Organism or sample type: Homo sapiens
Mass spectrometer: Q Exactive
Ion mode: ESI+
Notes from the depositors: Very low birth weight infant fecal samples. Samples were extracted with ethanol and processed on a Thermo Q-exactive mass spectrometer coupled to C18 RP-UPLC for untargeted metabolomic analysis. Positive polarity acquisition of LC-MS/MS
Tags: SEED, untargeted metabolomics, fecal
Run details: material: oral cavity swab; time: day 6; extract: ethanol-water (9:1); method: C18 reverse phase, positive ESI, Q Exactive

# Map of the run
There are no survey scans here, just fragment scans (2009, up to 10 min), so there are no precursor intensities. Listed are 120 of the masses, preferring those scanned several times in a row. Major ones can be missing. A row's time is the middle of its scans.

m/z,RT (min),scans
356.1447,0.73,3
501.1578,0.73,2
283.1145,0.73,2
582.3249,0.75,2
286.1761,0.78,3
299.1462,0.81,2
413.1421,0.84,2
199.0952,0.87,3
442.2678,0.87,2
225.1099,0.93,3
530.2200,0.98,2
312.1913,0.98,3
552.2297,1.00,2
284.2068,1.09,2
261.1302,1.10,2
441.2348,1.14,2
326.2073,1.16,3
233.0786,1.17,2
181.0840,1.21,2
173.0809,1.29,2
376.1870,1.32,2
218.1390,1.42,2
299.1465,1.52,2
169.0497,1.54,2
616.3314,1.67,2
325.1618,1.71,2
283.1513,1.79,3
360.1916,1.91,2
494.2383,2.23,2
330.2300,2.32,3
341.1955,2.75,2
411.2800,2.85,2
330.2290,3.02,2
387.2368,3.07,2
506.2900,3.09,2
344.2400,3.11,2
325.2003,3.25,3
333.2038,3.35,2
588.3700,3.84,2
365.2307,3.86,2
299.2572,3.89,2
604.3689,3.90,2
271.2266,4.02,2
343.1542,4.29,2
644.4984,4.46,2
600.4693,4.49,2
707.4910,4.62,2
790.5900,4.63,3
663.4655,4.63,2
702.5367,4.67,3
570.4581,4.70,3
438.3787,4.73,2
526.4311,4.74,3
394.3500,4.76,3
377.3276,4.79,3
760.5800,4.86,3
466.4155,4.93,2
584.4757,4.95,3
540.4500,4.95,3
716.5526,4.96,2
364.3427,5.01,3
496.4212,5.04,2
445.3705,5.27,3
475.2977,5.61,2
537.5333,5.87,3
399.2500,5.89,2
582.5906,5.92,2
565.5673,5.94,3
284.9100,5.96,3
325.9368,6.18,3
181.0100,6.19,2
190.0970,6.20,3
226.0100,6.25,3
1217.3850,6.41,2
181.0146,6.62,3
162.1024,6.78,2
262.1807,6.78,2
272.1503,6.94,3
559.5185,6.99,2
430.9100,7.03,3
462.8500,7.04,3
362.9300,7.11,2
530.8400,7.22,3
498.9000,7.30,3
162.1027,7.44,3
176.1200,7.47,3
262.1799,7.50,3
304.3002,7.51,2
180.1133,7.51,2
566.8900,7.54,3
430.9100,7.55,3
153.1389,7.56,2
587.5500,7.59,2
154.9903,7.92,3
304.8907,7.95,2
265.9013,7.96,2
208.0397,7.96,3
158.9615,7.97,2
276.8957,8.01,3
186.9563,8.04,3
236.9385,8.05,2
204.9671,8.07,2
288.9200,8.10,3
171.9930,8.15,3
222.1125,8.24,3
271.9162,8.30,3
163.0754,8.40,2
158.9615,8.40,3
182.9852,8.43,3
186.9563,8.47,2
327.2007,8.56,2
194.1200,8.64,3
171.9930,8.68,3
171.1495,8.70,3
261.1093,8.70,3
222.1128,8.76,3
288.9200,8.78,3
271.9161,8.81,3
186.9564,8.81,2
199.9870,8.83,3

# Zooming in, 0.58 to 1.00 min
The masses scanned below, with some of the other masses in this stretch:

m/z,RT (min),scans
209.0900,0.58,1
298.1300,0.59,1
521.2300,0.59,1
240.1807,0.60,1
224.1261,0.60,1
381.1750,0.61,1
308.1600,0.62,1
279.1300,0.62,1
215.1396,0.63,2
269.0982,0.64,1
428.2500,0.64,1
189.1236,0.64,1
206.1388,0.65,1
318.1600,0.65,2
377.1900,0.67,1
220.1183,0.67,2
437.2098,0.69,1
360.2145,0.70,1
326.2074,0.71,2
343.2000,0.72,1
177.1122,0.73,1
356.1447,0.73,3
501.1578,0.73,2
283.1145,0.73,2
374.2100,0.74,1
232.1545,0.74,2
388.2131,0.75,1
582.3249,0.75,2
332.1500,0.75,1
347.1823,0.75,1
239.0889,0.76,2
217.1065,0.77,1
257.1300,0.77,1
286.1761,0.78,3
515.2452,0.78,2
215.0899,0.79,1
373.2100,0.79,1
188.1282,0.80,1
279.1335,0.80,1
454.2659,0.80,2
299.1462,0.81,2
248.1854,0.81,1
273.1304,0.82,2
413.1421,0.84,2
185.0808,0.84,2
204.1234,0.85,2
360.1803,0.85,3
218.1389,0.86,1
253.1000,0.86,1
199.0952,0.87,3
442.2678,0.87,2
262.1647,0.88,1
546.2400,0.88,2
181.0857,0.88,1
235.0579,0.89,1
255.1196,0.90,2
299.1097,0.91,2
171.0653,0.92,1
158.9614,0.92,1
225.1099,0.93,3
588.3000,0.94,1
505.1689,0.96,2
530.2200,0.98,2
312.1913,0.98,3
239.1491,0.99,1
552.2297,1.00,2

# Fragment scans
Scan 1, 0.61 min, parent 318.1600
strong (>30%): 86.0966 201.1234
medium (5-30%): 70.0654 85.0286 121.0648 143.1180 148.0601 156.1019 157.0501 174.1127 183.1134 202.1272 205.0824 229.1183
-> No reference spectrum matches. Formula: undetermined. By mass alone: 86.0966 C5H12N+, 85.0286 C4H5O2+, 70.0654 C4H8N+.

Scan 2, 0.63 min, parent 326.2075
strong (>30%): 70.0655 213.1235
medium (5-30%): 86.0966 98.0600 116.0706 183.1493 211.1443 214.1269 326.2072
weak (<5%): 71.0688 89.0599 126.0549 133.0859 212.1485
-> [M+H]+ of C16H27N3O4; a weak lead is Ile-Pro-Pro, CCC(C)C(N)C(=O)N1CCCC1C(=O)N1CCCC1C(=O)O or something close to it. (p = 0.56).
Fragment ions:
  70.0655: C4H8N+
  86.0966: C5H12N+
  98.0600: C5H8NO+
  116.0706: C5H10NO2+
  126.0549: C6H8NO2+
  183.1493: C10H19N2O+ (loss of C6H9NO3)
  211.1443: C11H19N2O2+ (loss of C5H9NO2)
  213.1235: C10H17N2O3+ (loss of C6H11NO)
  326.2072: C16H28N3O4+ precursor

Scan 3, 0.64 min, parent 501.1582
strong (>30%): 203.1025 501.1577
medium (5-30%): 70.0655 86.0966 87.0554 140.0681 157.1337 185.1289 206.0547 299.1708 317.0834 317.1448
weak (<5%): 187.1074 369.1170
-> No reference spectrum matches. Formula: undetermined. By mass alone: 87.0554 C3H7N2O+, 86.0966 C5H12N+, 70.0655 C4H8N+.

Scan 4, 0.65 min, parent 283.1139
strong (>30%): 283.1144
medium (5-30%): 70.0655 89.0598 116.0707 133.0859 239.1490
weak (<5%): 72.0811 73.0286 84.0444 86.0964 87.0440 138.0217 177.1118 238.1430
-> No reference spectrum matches. Ranked ion formulas (unconfirmed): C9H19N2O8+ 0.58. If right, neutral C9H18N2O8, [M+H]+. Assuming C9H19N2O8+: peaks explained: 177.1118 C8H17O4+, 133.0859 C6H13O3+, 116.0707 C5H10NO2+, 89.0598 C4H9O2+, 87.0440 C4H7O2+, 86.0964 C5H12N+, 84.0444 C4H6NO+, 73.0286 C3H5O2+, 72.0811 C4H10N+, 70.0655 C4H8N+.

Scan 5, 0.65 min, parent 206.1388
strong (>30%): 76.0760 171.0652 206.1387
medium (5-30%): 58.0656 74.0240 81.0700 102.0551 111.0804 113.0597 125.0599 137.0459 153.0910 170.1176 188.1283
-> [M+H]+ of C9H19NO4; probably Dexpanthenol, CC(C)(CO)C(O)C(=O)NCCCO or a near isomer. (p = 0.75).
Fragment ions:
  58.0656: C3H8N+ (loss of C6H12O4)
  74.0240: C2H4NO2+ (loss of C7H16O2)
  76.0760: C3H10NO+ (loss of C6H10O3)
  81.0700: C6H9+
  102.0551: C4H8NO2+ (loss of C5H12O2)
  111.0804: C7H11O+
  113.0597: C6H9O2+
  125.0599: C7H9O2+
  153.0910: C9H13O2+ (loss of 2 H2O + NH3)
  170.1176: C9H16NO2+ (loss of 2 H2O)
  188.1283: C9H18NO3+ (loss of H2O)
  206.1387: C9H20NO4+ precursor
Structure candidates for C9H19NO4 [M+H]+, most likely first:
  Dexpanthenol, CC(C)(CO)C(O)C(=O)NCCCO 35%
  CC(C)(CO)C(O)C(=O)OCCCN (in silico) 3%
  other 62%

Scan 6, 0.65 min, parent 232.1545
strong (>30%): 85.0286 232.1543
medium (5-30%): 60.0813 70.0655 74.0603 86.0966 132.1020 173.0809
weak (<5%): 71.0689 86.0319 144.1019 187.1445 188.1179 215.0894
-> acylcarnitine; CAR 4:0; C11H21NO4; [M+H]+.
Fragment ions:
  60.0813: C3H10N+ (loss of C8H12O4)
  70.0655: C4H8N+ (loss of C7H14O4)
  74.0603: C3H8NO+ (loss of C8H14O3)
  85.0286: C4H5O2+ (loss of C7H17NO2)
  86.0966: C5H12N+ (loss of C6H10O4)
  132.1020: C6H14NO2+ (loss of C5H8O2)
  173.0809: C8H13O4+ (loss of C3H9N)
  232.1543: C11H22NO4+ precursor

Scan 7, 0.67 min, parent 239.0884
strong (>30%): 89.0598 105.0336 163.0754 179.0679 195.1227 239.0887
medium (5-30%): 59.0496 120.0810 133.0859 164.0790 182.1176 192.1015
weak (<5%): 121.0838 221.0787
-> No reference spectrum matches. Formula: undetermined. Precursor loses C2H4O2 to 179.0679. By mass alone: 89.0598 C4H9O2+, 59.0496 C3H7O+.

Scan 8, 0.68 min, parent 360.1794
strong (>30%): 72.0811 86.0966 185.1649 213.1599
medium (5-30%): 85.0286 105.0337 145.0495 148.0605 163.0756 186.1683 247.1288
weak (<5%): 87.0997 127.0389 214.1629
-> Tentative composition C20H26NO5+. (p = 0.85). Likely class: Benzene and substituted derivatives. This scan alone may not settle the call.
Fragment ions:
  85.0286: C4H5O2+
  105.0337: C7H5O+
  127.0389: C6H7O3+
  145.0495: C6H9O4+
  163.0756: C10H11O2+ (loss of C10H15NO3)

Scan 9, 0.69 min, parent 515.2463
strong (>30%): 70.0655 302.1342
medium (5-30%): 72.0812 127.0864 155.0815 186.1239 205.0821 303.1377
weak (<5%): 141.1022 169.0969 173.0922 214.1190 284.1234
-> Likely formula C21H34N6O9 ([M+H]+, ion C21H35N6O9+). (p = 0.99).
Fragment ions:
  70.0655: C4H8N+
  72.0812: C4H10N+
  127.0864: C6H11N2O+
  155.0815: C7H11N2O2+
  169.0969: C8H13N2O2+
  186.1239: C8H16N3O2+
  214.1190: C9H16N3O3+
  302.1342: C12H20N3O6+
Structure candidates for C21H34N6O9 [M+H]+, most likely first:
  CC(C)C(NC(=O)C(N)CC(N)=O)C(=O)N1CCCC1C(=O)NCC(=O)NC(CCC(=O)O)C(=O)O (in silico) 21%
  other 79%

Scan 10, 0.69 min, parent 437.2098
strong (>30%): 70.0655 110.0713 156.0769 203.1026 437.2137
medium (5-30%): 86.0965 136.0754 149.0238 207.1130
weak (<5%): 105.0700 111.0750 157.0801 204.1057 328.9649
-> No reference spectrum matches. Formula: undetermined. By mass alone: 86.0965 C5H12N+, 70.0655 C4H8N+.

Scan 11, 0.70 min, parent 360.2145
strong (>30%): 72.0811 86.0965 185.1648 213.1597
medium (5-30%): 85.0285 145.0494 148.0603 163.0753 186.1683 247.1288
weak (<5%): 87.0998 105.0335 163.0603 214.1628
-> Likely formula C16H29N3O6 ([M+H]+, ion C16H30N3O6+). (p = 0.95). Likely class: Polypeptides.
Fragment ions:
  72.0811: C4H10N+
  85.0285: C4H5O2+
  86.0965: C5H12N+
  105.0335: C7H5O+
  145.0494: C6H9O4+
  148.0603: C5H10NO4+
  163.0603: C6H11O5+ (loss of C10H19N3O)
  163.0753: C10H11O2+
  185.1648: C10H21N2O+ (loss of C6H9NO5)
  213.1597: C11H21N2O2+ (loss of C5H9NO4)
  247.1288: C10H19N2O5+ (loss of C6H11NO)
Structure candidates for C16H29N3O6 [M+H]+, most likely first:
  Leu-Val-Glu, CC(C)CC(N)C(=O)NC(C(=O)NC(CCC(=O)O)C(=O)O)C(C)C 18%
  Ile-Val-Glu, CCC(C)C(N)C(=O)NC(C(=O)NC(CCC(=O)O)C(=O)O)C(C)C 9%
  Val-Leu-Glu, CC(C)CC(NC(=O)C(N)C(C)C)C(=O)NC(CCC(=O)O)C(=O)O 4%
  other 69%

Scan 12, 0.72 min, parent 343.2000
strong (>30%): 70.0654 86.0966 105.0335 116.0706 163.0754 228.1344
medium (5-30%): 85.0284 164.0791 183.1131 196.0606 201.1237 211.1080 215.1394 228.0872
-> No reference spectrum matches. Formula: undetermined. By mass alone: 116.0706 C5H10NO2+, 86.0966 C5H12N+, 85.0284 C4H5O2+, 70.0654 C4H8N+.

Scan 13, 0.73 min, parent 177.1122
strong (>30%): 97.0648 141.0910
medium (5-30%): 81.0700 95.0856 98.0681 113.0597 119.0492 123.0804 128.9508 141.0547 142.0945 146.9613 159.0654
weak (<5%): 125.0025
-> Likely formula C8H16O4 ([M+H]+, ion C8H17O4+). (p = 0.96).
Fragment ions:
  81.0700: C6H9+
  95.0856: C7H11+
  97.0648: C6H9O+
  113.0597: C6H9O2+
  123.0804: C8H11O+ (loss of 3 H2O)
  141.0910: C8H13O2+ (loss of 2 H2O)
Structure candidates for C8H16O4 [M+H]+, most likely first:
  CC(O)C1(O)CCC(O)OC1C (in silico) 18%
  2,3-Dihydropyrenophorolic acid, CC(O)CCC(O)CCC(=O)O 4%
  other 78%

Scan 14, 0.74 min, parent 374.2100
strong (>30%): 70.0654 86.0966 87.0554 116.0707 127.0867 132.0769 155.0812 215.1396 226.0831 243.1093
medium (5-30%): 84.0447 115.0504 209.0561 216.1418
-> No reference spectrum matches. Ranked ion formulas (unconfirmed): C17H32N3O4S+ 0.45; C20H28N3O4+ 0.15. By mass alone: 116.0707 C5H10NO2+, 87.0554 C3H7N2O+, 86.0966 C5H12N+, 84.0447 C4H6NO+, 70.0654 C4H8N+.

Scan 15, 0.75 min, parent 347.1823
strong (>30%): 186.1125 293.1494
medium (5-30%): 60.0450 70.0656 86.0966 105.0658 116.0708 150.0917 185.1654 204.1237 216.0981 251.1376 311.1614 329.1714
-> Likely formula C15H26N2O7 ([M+H]+, ion C15H27N2O7+). (p = 0.73).
Fragment ions:
  60.0450: C2H6NO+
  70.0656: C4H8N+
  86.0966: C5H12N+
  105.0658: C3H9N2O2+
  116.0708: C5H10NO2+
  150.0917: C9H12NO+ (loss of C6H15NO6)
  185.1654: C10H21N2O+ (loss of C5H6O6)
  186.1125: C9H16NO3+ (loss of C6H11NO4)
  204.1237: C9H18NO4+ (loss of C6H9NO3)
  251.1376: C13H19N2O3+
  293.1494: C15H21N2O4+ (loss of 3 H2O)
  311.1614: C15H23N2O5+ (loss of 2 H2O)
  329.1714: C15H25N2O6+ (loss of H2O)

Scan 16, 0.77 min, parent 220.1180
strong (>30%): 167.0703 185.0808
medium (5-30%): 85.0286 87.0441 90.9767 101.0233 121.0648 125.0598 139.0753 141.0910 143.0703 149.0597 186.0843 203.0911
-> Likely formula C9H14O5 ([M+NH4]+, ion C9H18NO5+). (p = 0.99).
Fragment ions:
  85.0286: C4H5O2+ (loss of C5H13NO3)
  87.0441: C4H7O2+ (loss of C5H11NO3)
  101.0233: C4H5O3+ (loss of C5H13NO2)
  121.0648: C8H9O+
  125.0598: C7H9O2+
  139.0753: C8H11O2+
  141.0910: C8H13O2+ (loss of CH5NO3)
  143.0703: C7H11O3+ (loss of C2H7NO2)
  149.0597: C9H9O2+
  167.0703: C9H11O3+ (loss of 2 H2O + NH3)
  185.0808: C9H13O4+ (loss of H2O + NH3)
  203.0911: C9H15O5+ (loss of NH3)
Structure candidates for C9H14O5 [M+NH4]+, most likely first:
  3-hydroxy-4-(6-oxooxan-2-yl)butanoic acid, O=C(O)CC(O)CC1CCCC(=O)O1 4%
  4-oxononanedioic acid, O=C(O)CCCCC(=O)CCC(=O)O 4%
  O=C(O)CCC1CCC(CC(=O)O)O1 (in silico) 3%
  other 89%

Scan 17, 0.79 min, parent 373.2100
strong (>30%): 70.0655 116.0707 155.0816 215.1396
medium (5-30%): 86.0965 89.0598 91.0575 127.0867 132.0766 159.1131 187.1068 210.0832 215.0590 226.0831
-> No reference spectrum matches. Formula: undetermined. By mass alone: 116.0707 C5H10NO2+, 89.0598 C4H9O2+, 86.0965 C5H12N+, 70.0655 C4H8N+.

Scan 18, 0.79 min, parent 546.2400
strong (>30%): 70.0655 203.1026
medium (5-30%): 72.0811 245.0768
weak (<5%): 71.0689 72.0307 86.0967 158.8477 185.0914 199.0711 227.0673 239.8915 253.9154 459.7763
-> Ion formula C22H36N5O11+; adduct and structure open. (p = 1.00). Likely class: Polypeptides.
Fragment ions:
  70.0655: C4H8N+
  72.0811: C4H10N+
  86.0967: C5H12N+
  203.1026: C8H15N2O4+
  227.0673: C9H11N2O5+
  245.0768: C9H13N2O6+

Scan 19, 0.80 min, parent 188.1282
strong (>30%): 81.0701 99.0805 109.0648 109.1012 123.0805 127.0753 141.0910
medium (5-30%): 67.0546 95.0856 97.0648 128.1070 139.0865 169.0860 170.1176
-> Ion formula C9H18NO3+; adduct and structure open. (p = 1.00).
Fragment ions:
  67.0546: C5H7+ (loss of C4H11NO3)
  81.0701: C6H9+ (loss of C3H9NO3)
  95.0856: C7H11+ (loss of C2H7NO3)
  97.0648: C6H9O+ (loss of C3H9NO2)
  99.0805: C6H11O+ (loss of C3H7NO2)
  109.0648: C7H9O+
  109.1012: C8H13+ (loss of CH5NO3)
  123.0805: C8H11O+
  127.0753: C7H11O2+ (loss of C2H7NO)
  141.0910: C8H13O2+ (loss of CH5NO)
  170.1176: C9H16NO2+ (loss of H2O)

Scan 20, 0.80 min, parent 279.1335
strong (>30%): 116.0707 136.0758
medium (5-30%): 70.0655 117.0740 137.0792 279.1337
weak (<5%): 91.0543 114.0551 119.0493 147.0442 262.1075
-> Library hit: tyrosyl-proline; C14H18N2O4; [M+H]+; NC(Cc1ccc(O)cc1)C(=O)N1CCCC1C(=O)O. Belongs to Organic acids and derivatives / Carboxylic acids and derivatives.
Fragment ions:
  70.0655: C4H8N+ pyrrolinium (proline/pyrrolidine immonium)
  91.0543: C7H7+ benzyl/tropylium
  114.0551: C5H8NO2+ (piece *N1CCCC1C(=O)O)
  116.0707: C5H10NO2+ (piece *N1CCCC1C(=O)O)
  119.0493: C8H7O+ (loss of C6H12N2O3)
  136.0758: C8H10NO+ tyrosine immonium
  147.0442: C9H7O2+ (loss of C5H12N2O2)
  262.1075: C14H16NO4+ (loss of NH3)
  279.1337: C14H19N2O4+ precursor

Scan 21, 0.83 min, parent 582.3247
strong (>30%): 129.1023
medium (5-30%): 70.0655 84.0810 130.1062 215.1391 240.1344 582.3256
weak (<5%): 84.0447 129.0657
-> Ion formula C26H44N7O8+; adduct and structure open. (p = 0.93). Likely class: Polypeptides.
Fragment ions:
  70.0655: C4H8N+
  84.0810: C5H10N+
  129.0657: C5H9N2O2+
  129.1023: C6H13N2O+
  215.1391: C10H19N2O3+
  240.1344: C11H18N3O3+
  582.3256: C26H44N7O8+ precursor

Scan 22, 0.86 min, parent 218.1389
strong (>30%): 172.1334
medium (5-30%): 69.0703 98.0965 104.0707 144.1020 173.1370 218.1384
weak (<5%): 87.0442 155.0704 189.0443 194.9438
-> Ion formula C10H20NO4+; adduct and structure open. (p = 1.00). Likely class: Carboxylic acids and derivatives.
Fragment ions:
  69.0703: C5H9+ (loss of C5H11NO4)
  98.0965: C6H12N+ (loss of C4H8O4)
  104.0707: C4H10NO2+ (loss of C6H10O2)
  144.1020: C7H14NO2+ (loss of C3H6O2)
  172.1334: C9H18NO2+ (loss of CH2O2)
  218.1384: C10H20NO4+ precursor

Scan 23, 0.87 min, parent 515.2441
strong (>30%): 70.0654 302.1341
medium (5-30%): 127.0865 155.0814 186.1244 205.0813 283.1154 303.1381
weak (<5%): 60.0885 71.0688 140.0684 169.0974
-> Likely formula C21H34N6O9 ([M+H]+, ion C21H35N6O9+). (p = 0.98). Likely class: Carboxylic acids and derivatives.
Fragment ions:
  70.0654: C4H8N+
  127.0865: C6H11N2O+
  155.0814: C7H11N2O2+
  169.0974: C8H13N2O2+
  186.1244: C8H16N3O2+
  205.0813: C7H13N2O5+
  302.1341: C12H20N3O6+
Structure candidates for C21H34N6O9 [M+H]+, most likely first:
  CC(C)C(NC(=O)C(N)CC(N)=O)C(=O)N1CCCC1C(=O)NCC(=O)NC(CCC(=O)O)C(=O)O (in silico) 21%
  other 79%

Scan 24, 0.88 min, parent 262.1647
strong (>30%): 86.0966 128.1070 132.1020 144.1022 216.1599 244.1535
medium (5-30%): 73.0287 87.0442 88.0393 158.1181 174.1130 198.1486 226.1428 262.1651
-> Likely formula C12H23NO5 ([M+H]+, ion C12H24NO5+). (p = 0.98). Likely class: Carboxylic acids and derivatives.
Fragment ions:
  73.0287: C3H5O2+ (loss of C9H19NO3)
  86.0966: C5H12N+ (loss of C7H12O5)
  87.0442: C4H7O2+ (loss of C8H17NO3)
  88.0393: C3H6NO2+ (loss of C9H18O3)
  128.1070: C7H14NO+ (loss of C5H10O4)
  132.1020: C6H14NO2+ (loss of C6H10O3)
  144.1022: C7H14NO2+ (loss of C5H10O3)
  158.1181: C8H16NO2+ (loss of C4H8O3)
  174.1130: C8H16NO3+ (loss of C4H8O2)
  198.1486: C11H20NO2+ (loss of CH2O2 + H2O)
  216.1599: C11H22NO3+ (loss of CH2O2)
  226.1428: C12H20NO3+ (loss of 2 H2O)
  244.1535: C12H22NO4+ (loss of H2O)
  262.1651: C12H24NO5+ precursor

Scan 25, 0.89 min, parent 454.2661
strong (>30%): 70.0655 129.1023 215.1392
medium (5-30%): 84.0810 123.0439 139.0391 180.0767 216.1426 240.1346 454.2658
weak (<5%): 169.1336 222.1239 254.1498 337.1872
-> Ion formula C21H36N5O6+; adduct and structure open. (p = 0.99).
Fragment ions:
  70.0655: C4H8N+
  84.0810: C5H10N+
  123.0439: C7H7O2+
  129.1023: C6H13N2O+
  139.0391: C7H7O3+
  169.1336: C9H17N2O+
  180.0767: C8H10N3O2+
  215.1392: C10H19N2O3+
  240.1346: C11H18N3O3+
  454.2658: C21H36N5O6+ precursor

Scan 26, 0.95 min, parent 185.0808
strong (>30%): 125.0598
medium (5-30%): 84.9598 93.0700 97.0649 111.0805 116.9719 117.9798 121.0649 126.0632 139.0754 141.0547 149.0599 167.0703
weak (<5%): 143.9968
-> Ion formula C9H13O4+; adduct and structure open. (p = 0.97).
Fragment ions:
  93.0700: C7H9+ (loss of C2H4O4)
  97.0649: C6H9O+ (loss of C3H4O3)
  111.0805: C7H11O+ (loss of C2H2O3)
  121.0649: C8H9O+ (loss of CH2O2 + H2O)
  125.0598: C7H9O2+ (loss of C2H4O2)
  139.0754: C8H11O2+ (loss of CH2O2)
  141.0547: C7H9O3+ (loss of C2H4O)
  149.0599: C9H9O2+ (loss of 2 H2O)
  167.0703: C9H11O3+ (loss of H2O)

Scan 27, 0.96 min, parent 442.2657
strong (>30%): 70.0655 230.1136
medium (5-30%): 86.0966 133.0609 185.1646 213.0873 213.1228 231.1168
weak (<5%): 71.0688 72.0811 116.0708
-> Likely formula C20H35N5O6 ([M+H]+, ion C20H36N5O6+). (p = 1.00).
Fragment ions:
  70.0655: C4H8N+
  86.0966: C5H12N+
  133.0609: C4H9N2O3+
  185.1646: C10H21N2O+
  213.0873: C9H13N2O4+
  213.1228: C10H17N2O3+
  230.1136: C9H16N3O4+
Structure candidates for C20H35N5O6 [M+H]+, most likely first:
  CC(C)CC(N)C(=O)NC(C(=O)N1CCCC1C(=O)NC(CC(N)=O)C(=O)O)C(C)C (in silico) 7%
  CCC(C)C(N)C(=O)NC(C(=O)N1CCCC1C(=O)NC(CC(N)=O)C(=O)O)C(C)C (in silico) 4%
  other 89%

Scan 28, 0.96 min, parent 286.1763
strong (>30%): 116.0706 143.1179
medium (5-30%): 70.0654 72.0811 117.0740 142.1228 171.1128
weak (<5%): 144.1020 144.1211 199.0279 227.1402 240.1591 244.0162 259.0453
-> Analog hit: Leucylproline | CC(C)CC(N)C(=O)N1CCCC1C(=O)O | [M+H]+ | delta +57.0215 | +C2H3NO. 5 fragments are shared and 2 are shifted. That gives C13H23N3O4 ([M+H]+). Treat the relationship as a lead only.
Fragment ions:
  70.0654: C4H8N+
  72.0811: C4H10N+
  116.0706: C5H10NO2+ (loss of C8H14N2O2)
  143.1179: C7H15N2O+ (loss of C6H9NO3)

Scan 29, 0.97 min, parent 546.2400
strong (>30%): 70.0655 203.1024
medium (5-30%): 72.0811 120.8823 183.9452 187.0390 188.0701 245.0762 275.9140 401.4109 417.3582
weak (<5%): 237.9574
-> Likely formula C22H35N5O11 ([M+H]+, ion C22H36N5O11+). (p = 0.96). Likely class: Polypeptides.
Fragment ions:
  70.0655: C4H8N+
  72.0811: C4H10N+
  187.0390: C11H7O3+
  188.0701: C11H10NO2+
  203.1024: C8H15N2O4+
  237.9574: C3N3O10+
  245.0762: C9H13N2O6+
Structure candidates for C22H35N5O11 [M+H]+, most likely first:
  CC(C)C(NC(=O)C(CCC(=O)O)NC(=O)C(N)CC(=O)O)C(=O)N1CCCC1C(=O)NC(CO)C(=O)O (in silico) 13%
  other 87%

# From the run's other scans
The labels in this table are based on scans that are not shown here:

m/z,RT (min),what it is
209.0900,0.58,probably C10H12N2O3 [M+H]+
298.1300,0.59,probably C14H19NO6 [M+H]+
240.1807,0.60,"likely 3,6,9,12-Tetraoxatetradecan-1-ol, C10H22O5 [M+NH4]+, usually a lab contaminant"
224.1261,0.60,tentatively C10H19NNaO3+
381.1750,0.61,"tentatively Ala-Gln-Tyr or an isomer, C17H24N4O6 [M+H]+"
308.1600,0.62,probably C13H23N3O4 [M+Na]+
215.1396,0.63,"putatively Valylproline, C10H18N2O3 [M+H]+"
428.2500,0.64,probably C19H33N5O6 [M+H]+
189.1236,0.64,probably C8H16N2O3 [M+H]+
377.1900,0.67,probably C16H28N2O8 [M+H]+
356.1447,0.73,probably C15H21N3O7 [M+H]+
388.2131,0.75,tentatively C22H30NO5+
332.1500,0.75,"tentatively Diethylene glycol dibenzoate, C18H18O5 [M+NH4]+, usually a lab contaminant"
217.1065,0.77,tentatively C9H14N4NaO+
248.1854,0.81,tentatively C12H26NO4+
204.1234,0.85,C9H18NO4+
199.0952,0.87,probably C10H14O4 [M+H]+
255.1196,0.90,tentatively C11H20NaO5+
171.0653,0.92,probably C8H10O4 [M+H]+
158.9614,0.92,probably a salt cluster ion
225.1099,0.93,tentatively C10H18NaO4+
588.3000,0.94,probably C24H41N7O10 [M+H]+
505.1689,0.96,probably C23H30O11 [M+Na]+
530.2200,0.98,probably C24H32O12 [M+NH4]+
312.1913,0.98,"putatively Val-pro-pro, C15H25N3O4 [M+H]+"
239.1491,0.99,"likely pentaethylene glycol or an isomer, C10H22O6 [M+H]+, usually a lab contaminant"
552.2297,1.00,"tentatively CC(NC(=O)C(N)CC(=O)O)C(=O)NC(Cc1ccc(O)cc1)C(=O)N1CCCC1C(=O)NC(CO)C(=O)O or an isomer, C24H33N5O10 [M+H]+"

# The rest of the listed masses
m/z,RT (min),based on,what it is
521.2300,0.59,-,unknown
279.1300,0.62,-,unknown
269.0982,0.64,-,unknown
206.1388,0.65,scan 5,"likely Dexpanthenol or an isomer, C9H19NO4 [M+H]+"
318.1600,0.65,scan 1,unknown
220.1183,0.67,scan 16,probably C9H14O5 [M+NH4]+
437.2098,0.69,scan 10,unknown
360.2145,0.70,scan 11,probably C16H29N3O6 [M+H]+
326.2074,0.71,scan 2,"tentatively Ile-Pro-Pro or an isomer, C16H27N3O4 [M+H]+"
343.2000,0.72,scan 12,unknown
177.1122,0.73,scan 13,probably C8H16O4 [M+H]+
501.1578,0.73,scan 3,unknown
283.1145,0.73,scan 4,unknown
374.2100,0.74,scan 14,unknown
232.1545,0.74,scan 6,"CAR 4:0, C11H21NO4 [M+H]+"
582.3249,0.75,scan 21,C26H44N7O8+
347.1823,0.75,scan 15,probably C15H26N2O7 [M+H]+
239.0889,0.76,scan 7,unknown
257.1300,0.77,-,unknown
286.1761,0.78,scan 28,probably C13H23N3O4 [M+H]+
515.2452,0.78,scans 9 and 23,probably C21H34N6O9 [M+H]+
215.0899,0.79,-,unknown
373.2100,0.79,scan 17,unknown
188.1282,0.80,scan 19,C9H18NO3+
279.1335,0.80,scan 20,"putatively tyrosyl-proline, C14H18N2O4 [M+H]+"
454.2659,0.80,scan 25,C21H36N5O6+
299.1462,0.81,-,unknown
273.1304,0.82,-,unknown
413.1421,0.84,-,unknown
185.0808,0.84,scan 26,C9H13O4+
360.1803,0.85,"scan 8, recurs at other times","tentatively C20H26NO5+ (perhaps background, or a peak's tail)"
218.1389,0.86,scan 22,C10H20NO4+
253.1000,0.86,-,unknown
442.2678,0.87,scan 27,probably C20H35N5O6 [M+H]+
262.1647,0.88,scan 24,probably C12H23NO5 [M+H]+
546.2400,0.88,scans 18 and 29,probably C22H35N5O11 [M+H]+
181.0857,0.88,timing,probably [M+H-H2O]+ of the molecule that gives 199.0952 (C10H14O4)
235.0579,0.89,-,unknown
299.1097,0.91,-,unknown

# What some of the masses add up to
- At 0.87 min, 2 masses probably come from one molecule, C10H14O4: 199.0952 [M+H]+ and 181.0857 [M+H-H2O]+.